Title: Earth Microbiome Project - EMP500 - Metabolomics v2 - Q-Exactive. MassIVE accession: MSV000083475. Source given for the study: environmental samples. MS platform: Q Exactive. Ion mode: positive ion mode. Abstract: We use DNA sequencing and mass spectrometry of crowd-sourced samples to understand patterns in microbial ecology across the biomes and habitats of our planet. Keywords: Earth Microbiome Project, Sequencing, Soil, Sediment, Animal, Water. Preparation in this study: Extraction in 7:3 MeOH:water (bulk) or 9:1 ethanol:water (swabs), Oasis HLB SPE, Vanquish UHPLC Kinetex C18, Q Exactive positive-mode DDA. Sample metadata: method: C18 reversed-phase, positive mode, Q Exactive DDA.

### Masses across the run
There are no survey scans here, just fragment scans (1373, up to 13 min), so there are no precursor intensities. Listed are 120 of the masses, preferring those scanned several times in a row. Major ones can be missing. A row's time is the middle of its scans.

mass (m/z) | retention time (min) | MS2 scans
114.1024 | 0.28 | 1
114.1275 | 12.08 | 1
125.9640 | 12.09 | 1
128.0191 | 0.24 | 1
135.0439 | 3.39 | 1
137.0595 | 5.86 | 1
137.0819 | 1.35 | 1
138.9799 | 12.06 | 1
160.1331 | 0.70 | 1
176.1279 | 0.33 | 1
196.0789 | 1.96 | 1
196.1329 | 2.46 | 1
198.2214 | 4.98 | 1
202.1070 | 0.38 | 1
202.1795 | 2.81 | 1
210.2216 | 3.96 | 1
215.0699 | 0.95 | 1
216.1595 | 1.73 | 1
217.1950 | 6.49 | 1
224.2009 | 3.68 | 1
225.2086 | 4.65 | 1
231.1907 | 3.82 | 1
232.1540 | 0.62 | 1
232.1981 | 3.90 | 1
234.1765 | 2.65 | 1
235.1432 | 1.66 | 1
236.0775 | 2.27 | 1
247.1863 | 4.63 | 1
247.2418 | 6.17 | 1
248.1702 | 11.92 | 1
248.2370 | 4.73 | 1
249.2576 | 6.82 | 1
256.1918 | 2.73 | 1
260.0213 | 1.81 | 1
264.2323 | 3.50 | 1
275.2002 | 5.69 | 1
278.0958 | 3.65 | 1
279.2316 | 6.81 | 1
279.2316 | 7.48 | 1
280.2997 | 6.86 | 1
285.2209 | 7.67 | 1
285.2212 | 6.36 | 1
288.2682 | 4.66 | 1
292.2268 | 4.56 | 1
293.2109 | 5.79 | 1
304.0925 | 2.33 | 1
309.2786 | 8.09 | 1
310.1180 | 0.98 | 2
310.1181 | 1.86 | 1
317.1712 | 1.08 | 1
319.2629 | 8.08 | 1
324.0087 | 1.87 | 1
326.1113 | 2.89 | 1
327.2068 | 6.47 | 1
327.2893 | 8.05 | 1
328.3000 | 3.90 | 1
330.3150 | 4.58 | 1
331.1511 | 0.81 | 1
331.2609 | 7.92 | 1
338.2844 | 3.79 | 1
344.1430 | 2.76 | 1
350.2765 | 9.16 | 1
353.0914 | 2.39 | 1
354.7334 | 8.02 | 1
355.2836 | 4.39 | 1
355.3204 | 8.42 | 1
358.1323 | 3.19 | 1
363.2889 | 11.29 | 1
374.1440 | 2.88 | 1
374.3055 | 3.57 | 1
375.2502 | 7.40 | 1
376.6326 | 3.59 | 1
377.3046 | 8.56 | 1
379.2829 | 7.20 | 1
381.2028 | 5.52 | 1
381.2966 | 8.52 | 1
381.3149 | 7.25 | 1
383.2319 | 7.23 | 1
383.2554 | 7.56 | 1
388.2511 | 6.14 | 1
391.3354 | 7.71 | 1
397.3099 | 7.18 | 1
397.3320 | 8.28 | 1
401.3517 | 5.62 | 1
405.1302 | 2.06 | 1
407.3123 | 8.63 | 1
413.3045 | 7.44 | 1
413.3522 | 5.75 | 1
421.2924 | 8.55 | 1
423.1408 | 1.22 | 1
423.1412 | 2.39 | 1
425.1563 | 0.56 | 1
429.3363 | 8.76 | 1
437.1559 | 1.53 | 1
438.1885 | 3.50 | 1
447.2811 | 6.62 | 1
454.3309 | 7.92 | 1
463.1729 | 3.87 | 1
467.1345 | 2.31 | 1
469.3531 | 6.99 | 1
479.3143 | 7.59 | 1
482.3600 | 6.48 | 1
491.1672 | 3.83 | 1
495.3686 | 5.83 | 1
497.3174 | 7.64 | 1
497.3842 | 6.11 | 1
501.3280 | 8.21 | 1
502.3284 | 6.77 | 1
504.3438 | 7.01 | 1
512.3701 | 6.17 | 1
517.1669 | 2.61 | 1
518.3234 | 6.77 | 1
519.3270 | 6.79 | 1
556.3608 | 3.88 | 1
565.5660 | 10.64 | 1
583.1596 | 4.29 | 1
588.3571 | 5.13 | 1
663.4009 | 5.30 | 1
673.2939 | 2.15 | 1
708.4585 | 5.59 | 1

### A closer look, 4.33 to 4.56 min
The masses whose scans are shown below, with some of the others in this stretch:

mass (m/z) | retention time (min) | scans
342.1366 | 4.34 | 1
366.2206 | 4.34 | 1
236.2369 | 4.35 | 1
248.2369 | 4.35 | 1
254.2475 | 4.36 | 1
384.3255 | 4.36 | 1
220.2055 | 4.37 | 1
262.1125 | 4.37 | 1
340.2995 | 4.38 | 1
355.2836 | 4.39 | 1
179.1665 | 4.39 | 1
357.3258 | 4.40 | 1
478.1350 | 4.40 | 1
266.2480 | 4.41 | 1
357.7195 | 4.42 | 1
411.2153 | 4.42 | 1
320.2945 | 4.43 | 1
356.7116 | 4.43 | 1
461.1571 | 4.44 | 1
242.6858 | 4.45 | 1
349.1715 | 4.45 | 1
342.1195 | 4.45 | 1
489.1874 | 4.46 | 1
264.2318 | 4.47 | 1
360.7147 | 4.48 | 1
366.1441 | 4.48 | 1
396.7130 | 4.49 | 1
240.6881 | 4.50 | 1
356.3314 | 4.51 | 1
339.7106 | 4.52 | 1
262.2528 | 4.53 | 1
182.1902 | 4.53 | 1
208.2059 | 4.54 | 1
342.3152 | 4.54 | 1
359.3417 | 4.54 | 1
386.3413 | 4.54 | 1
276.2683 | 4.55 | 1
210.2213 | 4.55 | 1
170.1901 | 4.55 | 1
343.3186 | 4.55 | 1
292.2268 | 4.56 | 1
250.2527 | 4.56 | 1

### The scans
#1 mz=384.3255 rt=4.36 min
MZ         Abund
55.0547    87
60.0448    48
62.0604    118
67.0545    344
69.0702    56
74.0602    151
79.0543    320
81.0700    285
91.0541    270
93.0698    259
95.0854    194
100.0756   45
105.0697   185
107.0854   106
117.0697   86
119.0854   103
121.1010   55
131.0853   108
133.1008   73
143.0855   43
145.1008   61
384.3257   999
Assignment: Ion formula C26H42NO+; adduct and structure open. Estimated probability 0.99.
Peak formulas, by exact mass:
384.3257 C26H42NO+ (precursor)
145.1008 C11H13+
143.0855 C11H11+
133.1008 C10H13+
131.0853 C10H11+
119.0854 C9H11+
117.0697 C9H9+
107.0854 C8H11+
105.0697 C8H9+
100.0756 C5H10NO+
95.0854 C7H11+
93.0698 C7H9+
91.0541 C7H7+
81.0700 C6H9+
79.0543 C6H7+
74.0602 C3H8NO+
69.0702 C5H9+
67.0545 C5H7+
62.0604 C2H8NO+
60.0448 C2H6NO+
55.0547 C4H7+

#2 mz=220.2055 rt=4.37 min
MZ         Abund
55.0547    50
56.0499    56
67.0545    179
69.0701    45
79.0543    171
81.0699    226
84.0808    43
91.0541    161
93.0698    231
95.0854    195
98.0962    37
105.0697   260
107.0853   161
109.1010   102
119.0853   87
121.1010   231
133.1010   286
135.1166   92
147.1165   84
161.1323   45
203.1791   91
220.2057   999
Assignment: Ion formula C15H26N+; adduct and structure open. Estimated probability 1.00.
Peak formulas, by exact mass:
220.2057 C15H26N+ (precursor)
203.1791 C15H23+ loss of NH3
161.1323 C12H17+ loss of C3H9N
147.1165 C11H15+ loss of C4H11N
135.1166 C10H15+ loss of C5H11N
133.1010 C10H13+ loss of C5H13N
119.0853 C9H11+
109.1010 C8H13+
107.0853 C8H11+
105.0697 C8H9+
98.0962 C6H12N+
95.0854 C7H11+
93.0698 C7H9+
91.0541 C7H7+
84.0808 C5H10N+
81.0699 C6H9+
79.0543 C6H7+
69.0701 C5H9+
67.0545 C5H7+
56.0499 C3H6N+
55.0547 C4H7+

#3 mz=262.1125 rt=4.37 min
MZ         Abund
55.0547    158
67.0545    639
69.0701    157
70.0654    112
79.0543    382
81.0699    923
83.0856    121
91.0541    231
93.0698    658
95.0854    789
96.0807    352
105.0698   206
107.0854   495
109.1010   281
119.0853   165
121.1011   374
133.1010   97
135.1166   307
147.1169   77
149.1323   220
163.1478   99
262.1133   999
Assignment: Small ions: 147.1169 C11H15+, 135.1166 C10H15+, 109.1010 C8H13+, 107.0854 C8H11+, 96.0807 C6H10N+, 95.0854 C7H11+, 93.0698 C7H9+, 83.0856 C6H11+, 81.0699 C6H9+, 79.0543 C6H7+, 70.0654 C4H8N+, 69.0701 C5H9+, 67.0545 C5H7+.

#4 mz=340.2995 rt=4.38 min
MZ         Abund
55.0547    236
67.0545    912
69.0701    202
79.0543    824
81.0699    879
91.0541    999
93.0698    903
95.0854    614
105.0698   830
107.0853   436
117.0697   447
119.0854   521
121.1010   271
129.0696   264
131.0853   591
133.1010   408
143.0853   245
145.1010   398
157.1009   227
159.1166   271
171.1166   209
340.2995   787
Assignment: Ion formula probably C24H38N+. Estimated probability 0.59.
Peak formulas, by exact mass:
340.2995 C24H38N+ (precursor)
171.1166 C13H15+
159.1166 C12H15+
157.1009 C12H13+
145.1010 C11H13+
143.0853 C11H11+
133.1010 C10H13+
131.0853 C10H11+
129.0696 C10H9+
119.0854 C9H11+
117.0697 C9H9+
107.0853 C8H11+
105.0698 C8H9+
95.0854 C7H11+
93.0698 C7H9+
91.0541 C7H7+
81.0699 C6H9+
79.0543 C6H7+
69.0701 C5H9+
67.0545 C5H7+
55.0547 C4H7+

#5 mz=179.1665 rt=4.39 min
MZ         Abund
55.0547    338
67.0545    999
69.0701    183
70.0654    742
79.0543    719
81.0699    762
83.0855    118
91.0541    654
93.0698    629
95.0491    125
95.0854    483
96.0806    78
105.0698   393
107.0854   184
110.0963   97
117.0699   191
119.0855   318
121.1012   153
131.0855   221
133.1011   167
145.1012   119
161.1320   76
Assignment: Small ions: 110.0963 C7H12N+, 107.0854 C8H11+.

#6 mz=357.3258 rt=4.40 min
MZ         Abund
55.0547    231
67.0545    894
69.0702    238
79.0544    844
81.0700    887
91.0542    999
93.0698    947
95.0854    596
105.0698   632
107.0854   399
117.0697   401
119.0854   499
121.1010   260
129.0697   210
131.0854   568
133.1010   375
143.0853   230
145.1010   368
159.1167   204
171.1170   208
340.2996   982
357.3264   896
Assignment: Ion C24H41N2+, likely [M+H]+ of C24H40N2; structure open. Estimated probability 0.98.
Peak formulas, by exact mass:
357.3264 C24H41N2+ (precursor)
340.2996 C24H38N+ loss of NH3
171.1170 C13H15+
159.1167 C12H15+
145.1010 C11H13+
143.0853 C11H11+
133.1010 C10H13+
131.0854 C10H11+
129.0697 C10H9+
119.0854 C9H11+
117.0697 C9H9+
107.0854 C8H11+
105.0698 C8H9+
95.0854 C7H11+
93.0698 C7H9+
91.0542 C7H7+
81.0700 C6H9+
79.0544 C6H7+
69.0702 C5H9+
67.0545 C5H7+
55.0547 C4H7+

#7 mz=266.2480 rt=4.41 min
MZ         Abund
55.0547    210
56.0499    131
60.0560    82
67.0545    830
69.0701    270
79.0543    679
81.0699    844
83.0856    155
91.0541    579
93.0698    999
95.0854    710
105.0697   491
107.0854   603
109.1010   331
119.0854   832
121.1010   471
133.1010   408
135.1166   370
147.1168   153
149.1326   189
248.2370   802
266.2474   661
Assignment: Ion formula C17H32NO+; adduct and structure open. Estimated probability 1.00.
Peak formulas, by exact mass:
266.2474 C17H32NO+ (precursor)
248.2370 C17H30N+ loss of H2O
149.1326 C11H17+
135.1166 C10H15+
133.1010 C10H13+
119.0854 C9H11+
109.1010 C8H13+
107.0854 C8H11+
105.0697 C8H9+
95.0854 C7H11+
93.0698 C7H9+
91.0541 C7H7+
83.0856 C6H11+
81.0699 C6H9+
79.0543 C6H7+
69.0701 C5H9+
67.0545 C5H7+
56.0499 C3H6N+
55.0547 C4H7+

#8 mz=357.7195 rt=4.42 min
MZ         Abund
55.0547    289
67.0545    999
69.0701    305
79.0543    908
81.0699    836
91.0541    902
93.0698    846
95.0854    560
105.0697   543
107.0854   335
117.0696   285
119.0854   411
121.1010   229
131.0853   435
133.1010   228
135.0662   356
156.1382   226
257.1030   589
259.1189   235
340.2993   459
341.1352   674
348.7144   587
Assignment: Small ions: 156.1382 C9H18NO+, 135.0662 C6H7N4+, 133.1010 C10H13+, 131.0853 C10H11+, 119.0854 C9H11+, 117.0696 C9H9+, 107.0854 C8H11+, 105.0697 C8H9+, 95.0854 C7H11+, 93.0698 C7H9+, 91.0541 C7H7+, 81.0699 C6H9+, 79.0543 C6H7+, 69.0701 C5H9+, 67.0545 C5H7+.

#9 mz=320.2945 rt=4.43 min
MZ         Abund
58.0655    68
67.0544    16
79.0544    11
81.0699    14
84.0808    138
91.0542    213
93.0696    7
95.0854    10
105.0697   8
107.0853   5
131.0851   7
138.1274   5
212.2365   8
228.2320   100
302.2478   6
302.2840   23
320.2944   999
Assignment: Ion C21H38NO+, likely [M]+ of C21H38NO; structure open. Estimated probability 0.70. Class: Benzene and substituted derivatives.
Structure candidates for C21H38NO [M]+, most likely first:
benzyl-(2-hydroxydodecyl)-dimethylazanium, CCCCCCCCCCC(O)C[N+](C)(C)Cc1ccccc1 (21%)
benzyl-(11-hydroxydodecyl)-dimethylazanium, CC(O)CCCCCCCCCC[N+](C)(C)Cc1ccccc1 (5%)
benzyl-(12-hydroxydodecyl)-dimethylazanium, C[N+](C)(CCCCCCCCCCCCO)Cc1ccccc1 (4%)
none of these (70%)
Peak formulas, by exact mass:
320.2944 C21H38NO+ (precursor)
302.2840 C21H36N+ loss of H2O
228.2320 C14H30NO+ loss of C7H8
95.0854 C7H11+
91.0542 C7H7+
84.0808 C5H10N+
81.0699 C6H9+
79.0544 C6H7+
67.0544 C5H7+
58.0655 C3H8N+

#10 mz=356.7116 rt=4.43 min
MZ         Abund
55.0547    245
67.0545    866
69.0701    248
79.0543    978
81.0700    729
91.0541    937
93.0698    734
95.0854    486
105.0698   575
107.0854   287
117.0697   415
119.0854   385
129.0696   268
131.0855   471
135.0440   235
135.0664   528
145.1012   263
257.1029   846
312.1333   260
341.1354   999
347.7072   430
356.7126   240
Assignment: Small ions: 145.1012 C11H13+, 135.0664 C6H7N4+, 131.0855 C10H11+, 129.0696 C10H9+, 119.0854 C9H11+, 117.0697 C9H9+, 107.0854 C8H11+, 105.0698 C8H9+, 95.0854 C7H11+, 93.0698 C7H9+, 91.0541 C7H7+, 81.0700 C6H9+, 79.0543 C6H7+, 69.0701 C5H9+, 67.0545 C5H7+.

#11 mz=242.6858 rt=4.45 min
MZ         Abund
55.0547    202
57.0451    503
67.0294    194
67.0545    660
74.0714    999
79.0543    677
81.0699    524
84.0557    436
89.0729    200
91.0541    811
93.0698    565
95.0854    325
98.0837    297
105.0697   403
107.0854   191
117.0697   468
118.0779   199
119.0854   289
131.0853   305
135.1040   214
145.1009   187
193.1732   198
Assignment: No annotation.

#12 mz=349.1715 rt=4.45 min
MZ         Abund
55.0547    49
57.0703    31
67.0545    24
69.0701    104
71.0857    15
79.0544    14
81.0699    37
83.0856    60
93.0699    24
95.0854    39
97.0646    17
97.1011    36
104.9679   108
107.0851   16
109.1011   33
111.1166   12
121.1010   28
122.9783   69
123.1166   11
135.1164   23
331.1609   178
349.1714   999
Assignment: Mass differences fit H2O to 331.1609. Small ions: 135.1164 C10H15+, 123.1166 C9H15+, 111.1166 C8H15+, 109.1011 C8H13+, 107.0851 C8H11+, 97.1011 C7H13+, 97.0646 C6H9O+, 95.0854 C7H11+, 93.0699 C7H9+, 83.0856 C6H11+, 81.0699 C6H9+, 79.0544 C6H7+, 71.0857 C5H11+, 69.0701 C5H9+, 67.0545 C5H7+, 57.0703 C4H9+.

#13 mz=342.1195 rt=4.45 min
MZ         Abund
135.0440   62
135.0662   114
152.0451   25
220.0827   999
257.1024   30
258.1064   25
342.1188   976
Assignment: Ion C16H16N5O4+, likely [M+H]+ of C16H15N5O4; structure open. Estimated probability 0.95.
Structure candidates for C16H15N5O4 [M+H]+, most likely first:
clathridine A, CN1C(=O)N=C(Nc2nc(Cc3ccc4c(c3)OCO4)cn2C)C1=O (45%)
CNC1=NC(=Nc2nc(Cc3ccc4c(c3)OCO4)cn2C)C(=O)O1 (20%)
none of these (35%)
Peak formulas, by exact mass:
342.1188 C16H16N5O4+ (precursor)
220.0827 C9H10N5O2+
135.0662 C6H7N4+
135.0440 C8H7O2+

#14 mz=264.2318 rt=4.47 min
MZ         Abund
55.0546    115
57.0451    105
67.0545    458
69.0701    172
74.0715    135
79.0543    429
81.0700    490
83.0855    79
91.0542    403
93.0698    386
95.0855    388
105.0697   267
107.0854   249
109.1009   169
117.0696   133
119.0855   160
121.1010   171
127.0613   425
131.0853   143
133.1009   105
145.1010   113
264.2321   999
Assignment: Ion formula C17H30NO+; adduct and structure open. Estimated probability 0.99.
Peak formulas, by exact mass:
264.2321 C17H30NO+ (precursor)
145.1010 C11H13+
133.1009 C10H13+
131.0853 C10H11+
119.0855 C9H11+
117.0696 C9H9+
109.1009 C8H13+
107.0854 C8H11+
105.0697 C8H9+
95.0855 C7H11+
93.0698 C7H9+
91.0542 C7H7+
83.0855 C6H11+
81.0700 C6H9+
79.0543 C6H7+
69.0701 C5H9+
67.0545 C5H7+
55.0546 C4H7+

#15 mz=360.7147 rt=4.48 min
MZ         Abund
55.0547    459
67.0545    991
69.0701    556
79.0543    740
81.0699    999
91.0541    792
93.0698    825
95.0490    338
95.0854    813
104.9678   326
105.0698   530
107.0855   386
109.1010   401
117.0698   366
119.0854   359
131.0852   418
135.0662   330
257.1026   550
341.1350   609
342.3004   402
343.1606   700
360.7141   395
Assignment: Small ions: 135.0662 C6H7N4+, 131.0852 C10H11+, 119.0854 C9H11+, 117.0698 C9H9+, 109.1010 C8H13+, 107.0855 C8H11+, 105.0698 C8H9+, 95.0854 C7H11+, 95.0490 C6H7O+, 93.0698 C7H9+, 91.0541 C7H7+, 81.0699 C6H9+, 79.0543 C6H7+, 69.0701 C5H9+, 67.0545 C5H7+.

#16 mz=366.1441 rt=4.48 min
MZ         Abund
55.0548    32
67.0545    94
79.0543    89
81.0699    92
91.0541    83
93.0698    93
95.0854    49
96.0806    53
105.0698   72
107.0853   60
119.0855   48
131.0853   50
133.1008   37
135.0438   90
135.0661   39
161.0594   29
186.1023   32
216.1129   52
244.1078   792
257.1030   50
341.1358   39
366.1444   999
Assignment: Tentative formulas, best first: C20H20N3O4+ 0.32. Small ions: 131.0853 C10H11+, 119.0855 C9H11+, 107.0853 C8H11+, 105.0698 C8H9+, 96.0806 C6H10N+, 95.0854 C7H11+, 93.0698 C7H9+, 91.0541 C7H7+, 81.0699 C6H9+, 79.0543 C6H7+, 67.0545 C5H7+.

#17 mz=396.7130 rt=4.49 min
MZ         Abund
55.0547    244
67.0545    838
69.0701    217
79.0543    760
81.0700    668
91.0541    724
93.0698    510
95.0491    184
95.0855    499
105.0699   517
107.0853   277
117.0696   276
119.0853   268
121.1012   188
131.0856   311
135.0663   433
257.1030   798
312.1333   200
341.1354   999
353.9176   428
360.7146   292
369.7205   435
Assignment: Small ions: 135.0663 C6H7N4+, 131.0856 C10H11+, 119.0853 C9H11+, 117.0696 C9H9+, 107.0853 C8H11+, 105.0699 C8H9+, 95.0855 C7H11+, 95.0491 C6H7O+, 93.0698 C7H9+, 91.0541 C7H7+, 81.0700 C6H9+, 79.0543 C6H7+, 69.0701 C5H9+, 67.0545 C5H7+.

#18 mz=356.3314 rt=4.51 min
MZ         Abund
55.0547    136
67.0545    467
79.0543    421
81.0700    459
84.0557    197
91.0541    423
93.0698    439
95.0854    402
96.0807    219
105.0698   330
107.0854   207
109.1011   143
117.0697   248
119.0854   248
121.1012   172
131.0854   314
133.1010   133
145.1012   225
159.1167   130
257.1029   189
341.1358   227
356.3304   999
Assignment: Ion formula probably C25H42N+. Estimated probability 0.71.
Structure candidates for C25H41N [M+H]+, most likely first:
CCC=CCC=CCC=CCC=CCC=CCC=CCCCCCCN (in silico) (17%)
none of these (83%)
Peak formulas, by exact mass:
356.3304 C25H42N+ (precursor)
159.1167 C12H15+
145.1012 C11H13+
133.1010 C10H13+
131.0854 C10H11+
119.0854 C9H11+
117.0697 C9H9+
109.1011 C8H13+
107.0854 C8H11+
105.0698 C8H9+
96.0807 C6H10N+
95.0854 C7H11+
93.0698 C7H9+
91.0541 C7H7+
81.0700 C6H9+
79.0543 C6H7+
67.0545 C5H7+
55.0547 C4H7+

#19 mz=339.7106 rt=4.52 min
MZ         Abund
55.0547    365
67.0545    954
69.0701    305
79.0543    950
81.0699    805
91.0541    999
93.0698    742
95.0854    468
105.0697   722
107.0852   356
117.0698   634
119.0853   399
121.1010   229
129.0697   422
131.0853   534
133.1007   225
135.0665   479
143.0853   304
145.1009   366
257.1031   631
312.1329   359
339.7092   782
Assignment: Small ions: 135.0665 C6H7N4+, 133.1007 C10H13+, 131.0853 C10H11+, 129.0697 C10H9+, 119.0853 C9H11+, 117.0698 C9H9+, 107.0852 C8H11+, 105.0697 C8H9+, 95.0854 C7H11+, 93.0698 C7H9+, 91.0541 C7H7+, 81.0699 C6H9+, 79.0543 C6H7+, 69.0701 C5H9+, 67.0545 C5H7+.

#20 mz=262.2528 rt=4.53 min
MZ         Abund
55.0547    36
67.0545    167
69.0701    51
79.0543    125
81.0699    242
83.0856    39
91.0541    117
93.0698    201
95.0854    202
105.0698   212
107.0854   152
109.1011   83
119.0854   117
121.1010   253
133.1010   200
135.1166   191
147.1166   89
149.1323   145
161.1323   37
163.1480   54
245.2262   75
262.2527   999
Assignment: Ion formula C18H32N+; adduct and structure open. Estimated probability 1.00.
Peak formulas, by exact mass:
262.2527 C18H32N+ (precursor)
245.2262 C18H29+ loss of NH3
163.1480 C12H19+ loss of C6H13N
161.1323 C12H17+
149.1323 C11H17+
147.1166 C11H15+
135.1166 C10H15+
133.1010 C10H13+
119.0854 C9H11+
109.1011 C8H13+
107.0854 C8H11+
105.0698 C8H9+
95.0854 C7H11+
93.0698 C7H9+
91.0541 C7H7+
83.0856 C6H11+
81.0699 C6H9+
79.0543 C6H7+
69.0701 C5H9+
67.0545 C5H7+
55.0547 C4H7+

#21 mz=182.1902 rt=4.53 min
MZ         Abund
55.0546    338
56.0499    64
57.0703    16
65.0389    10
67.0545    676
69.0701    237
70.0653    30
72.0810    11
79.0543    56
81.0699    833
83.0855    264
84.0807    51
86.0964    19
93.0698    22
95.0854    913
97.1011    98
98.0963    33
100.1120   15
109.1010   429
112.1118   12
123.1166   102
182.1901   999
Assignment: Ion formula C12H24N+; adduct and structure open. Estimated probability 0.99.
Peak formulas, by exact mass:
182.1901 C12H24N+ (precursor)
123.1166 C9H15+ loss of C3H9N
109.1010 C8H13+ loss of C4H11N
97.1011 C7H13+ loss of C5H11N
95.0854 C7H11+ loss of C5H13N
84.0807 C5H10N+ loss of C7H14
83.0855 C6H11+ loss of C6H13N
81.0699 C6H9+
79.0543 C6H7+
69.0701 C5H9+
67.0545 C5H7+
56.0499 C3H6N+
55.0546 C4H7+

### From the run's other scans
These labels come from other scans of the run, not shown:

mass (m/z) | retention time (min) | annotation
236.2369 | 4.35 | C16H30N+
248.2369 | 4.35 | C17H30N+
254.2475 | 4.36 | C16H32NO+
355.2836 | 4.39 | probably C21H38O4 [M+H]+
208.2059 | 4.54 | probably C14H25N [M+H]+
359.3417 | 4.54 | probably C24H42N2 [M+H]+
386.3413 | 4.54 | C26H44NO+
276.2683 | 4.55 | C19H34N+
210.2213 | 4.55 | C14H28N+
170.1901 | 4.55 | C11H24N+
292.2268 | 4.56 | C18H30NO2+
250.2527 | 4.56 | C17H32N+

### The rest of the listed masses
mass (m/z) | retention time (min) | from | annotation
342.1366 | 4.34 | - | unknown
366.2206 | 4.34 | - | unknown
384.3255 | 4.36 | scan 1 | C26H42NO+
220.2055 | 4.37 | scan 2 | C15H26N+
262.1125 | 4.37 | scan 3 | unknown
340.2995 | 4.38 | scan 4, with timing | probably [M+H-NH3]+ of the molecule that gives 357.3258 (C24H40N2)
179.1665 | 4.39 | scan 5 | unknown
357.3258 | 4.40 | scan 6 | probably C24H40N2 [M+H]+
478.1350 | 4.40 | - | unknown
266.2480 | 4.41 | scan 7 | C17H32NO+
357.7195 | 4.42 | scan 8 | unknown
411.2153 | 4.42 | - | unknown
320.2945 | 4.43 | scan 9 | probably C21H38NO [M]+
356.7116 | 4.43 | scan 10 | unknown
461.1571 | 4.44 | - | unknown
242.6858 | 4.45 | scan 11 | unknown
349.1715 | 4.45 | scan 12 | unknown
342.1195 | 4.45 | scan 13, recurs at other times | probably C16H15N5O4 [M+H]+ (perhaps background, or a peak's tail)
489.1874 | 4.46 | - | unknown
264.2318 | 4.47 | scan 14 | C17H30NO+
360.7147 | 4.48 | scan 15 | unknown
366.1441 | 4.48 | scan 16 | unknown
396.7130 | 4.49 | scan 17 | unknown
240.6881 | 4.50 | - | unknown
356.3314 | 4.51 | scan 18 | tentatively C25H42N+
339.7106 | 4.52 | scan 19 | unknown
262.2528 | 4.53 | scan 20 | C18H32N+
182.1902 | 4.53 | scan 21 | C12H24N+
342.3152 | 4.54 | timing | probably [M+H-NH3]+ of the molecule that gives 359.3417 (C24H42N2)
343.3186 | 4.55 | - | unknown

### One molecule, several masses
- At 4.40 min, 2 masses probably come from one molecule, C24H40N2: 357.3258 [M+H]+ and 340.2995 [M+H-NH3]+.
- At 4.54 min, 2 masses probably come from one molecule, C24H42N2: 359.3417 [M+H]+ and 342.3152 [M+H-NH3]+.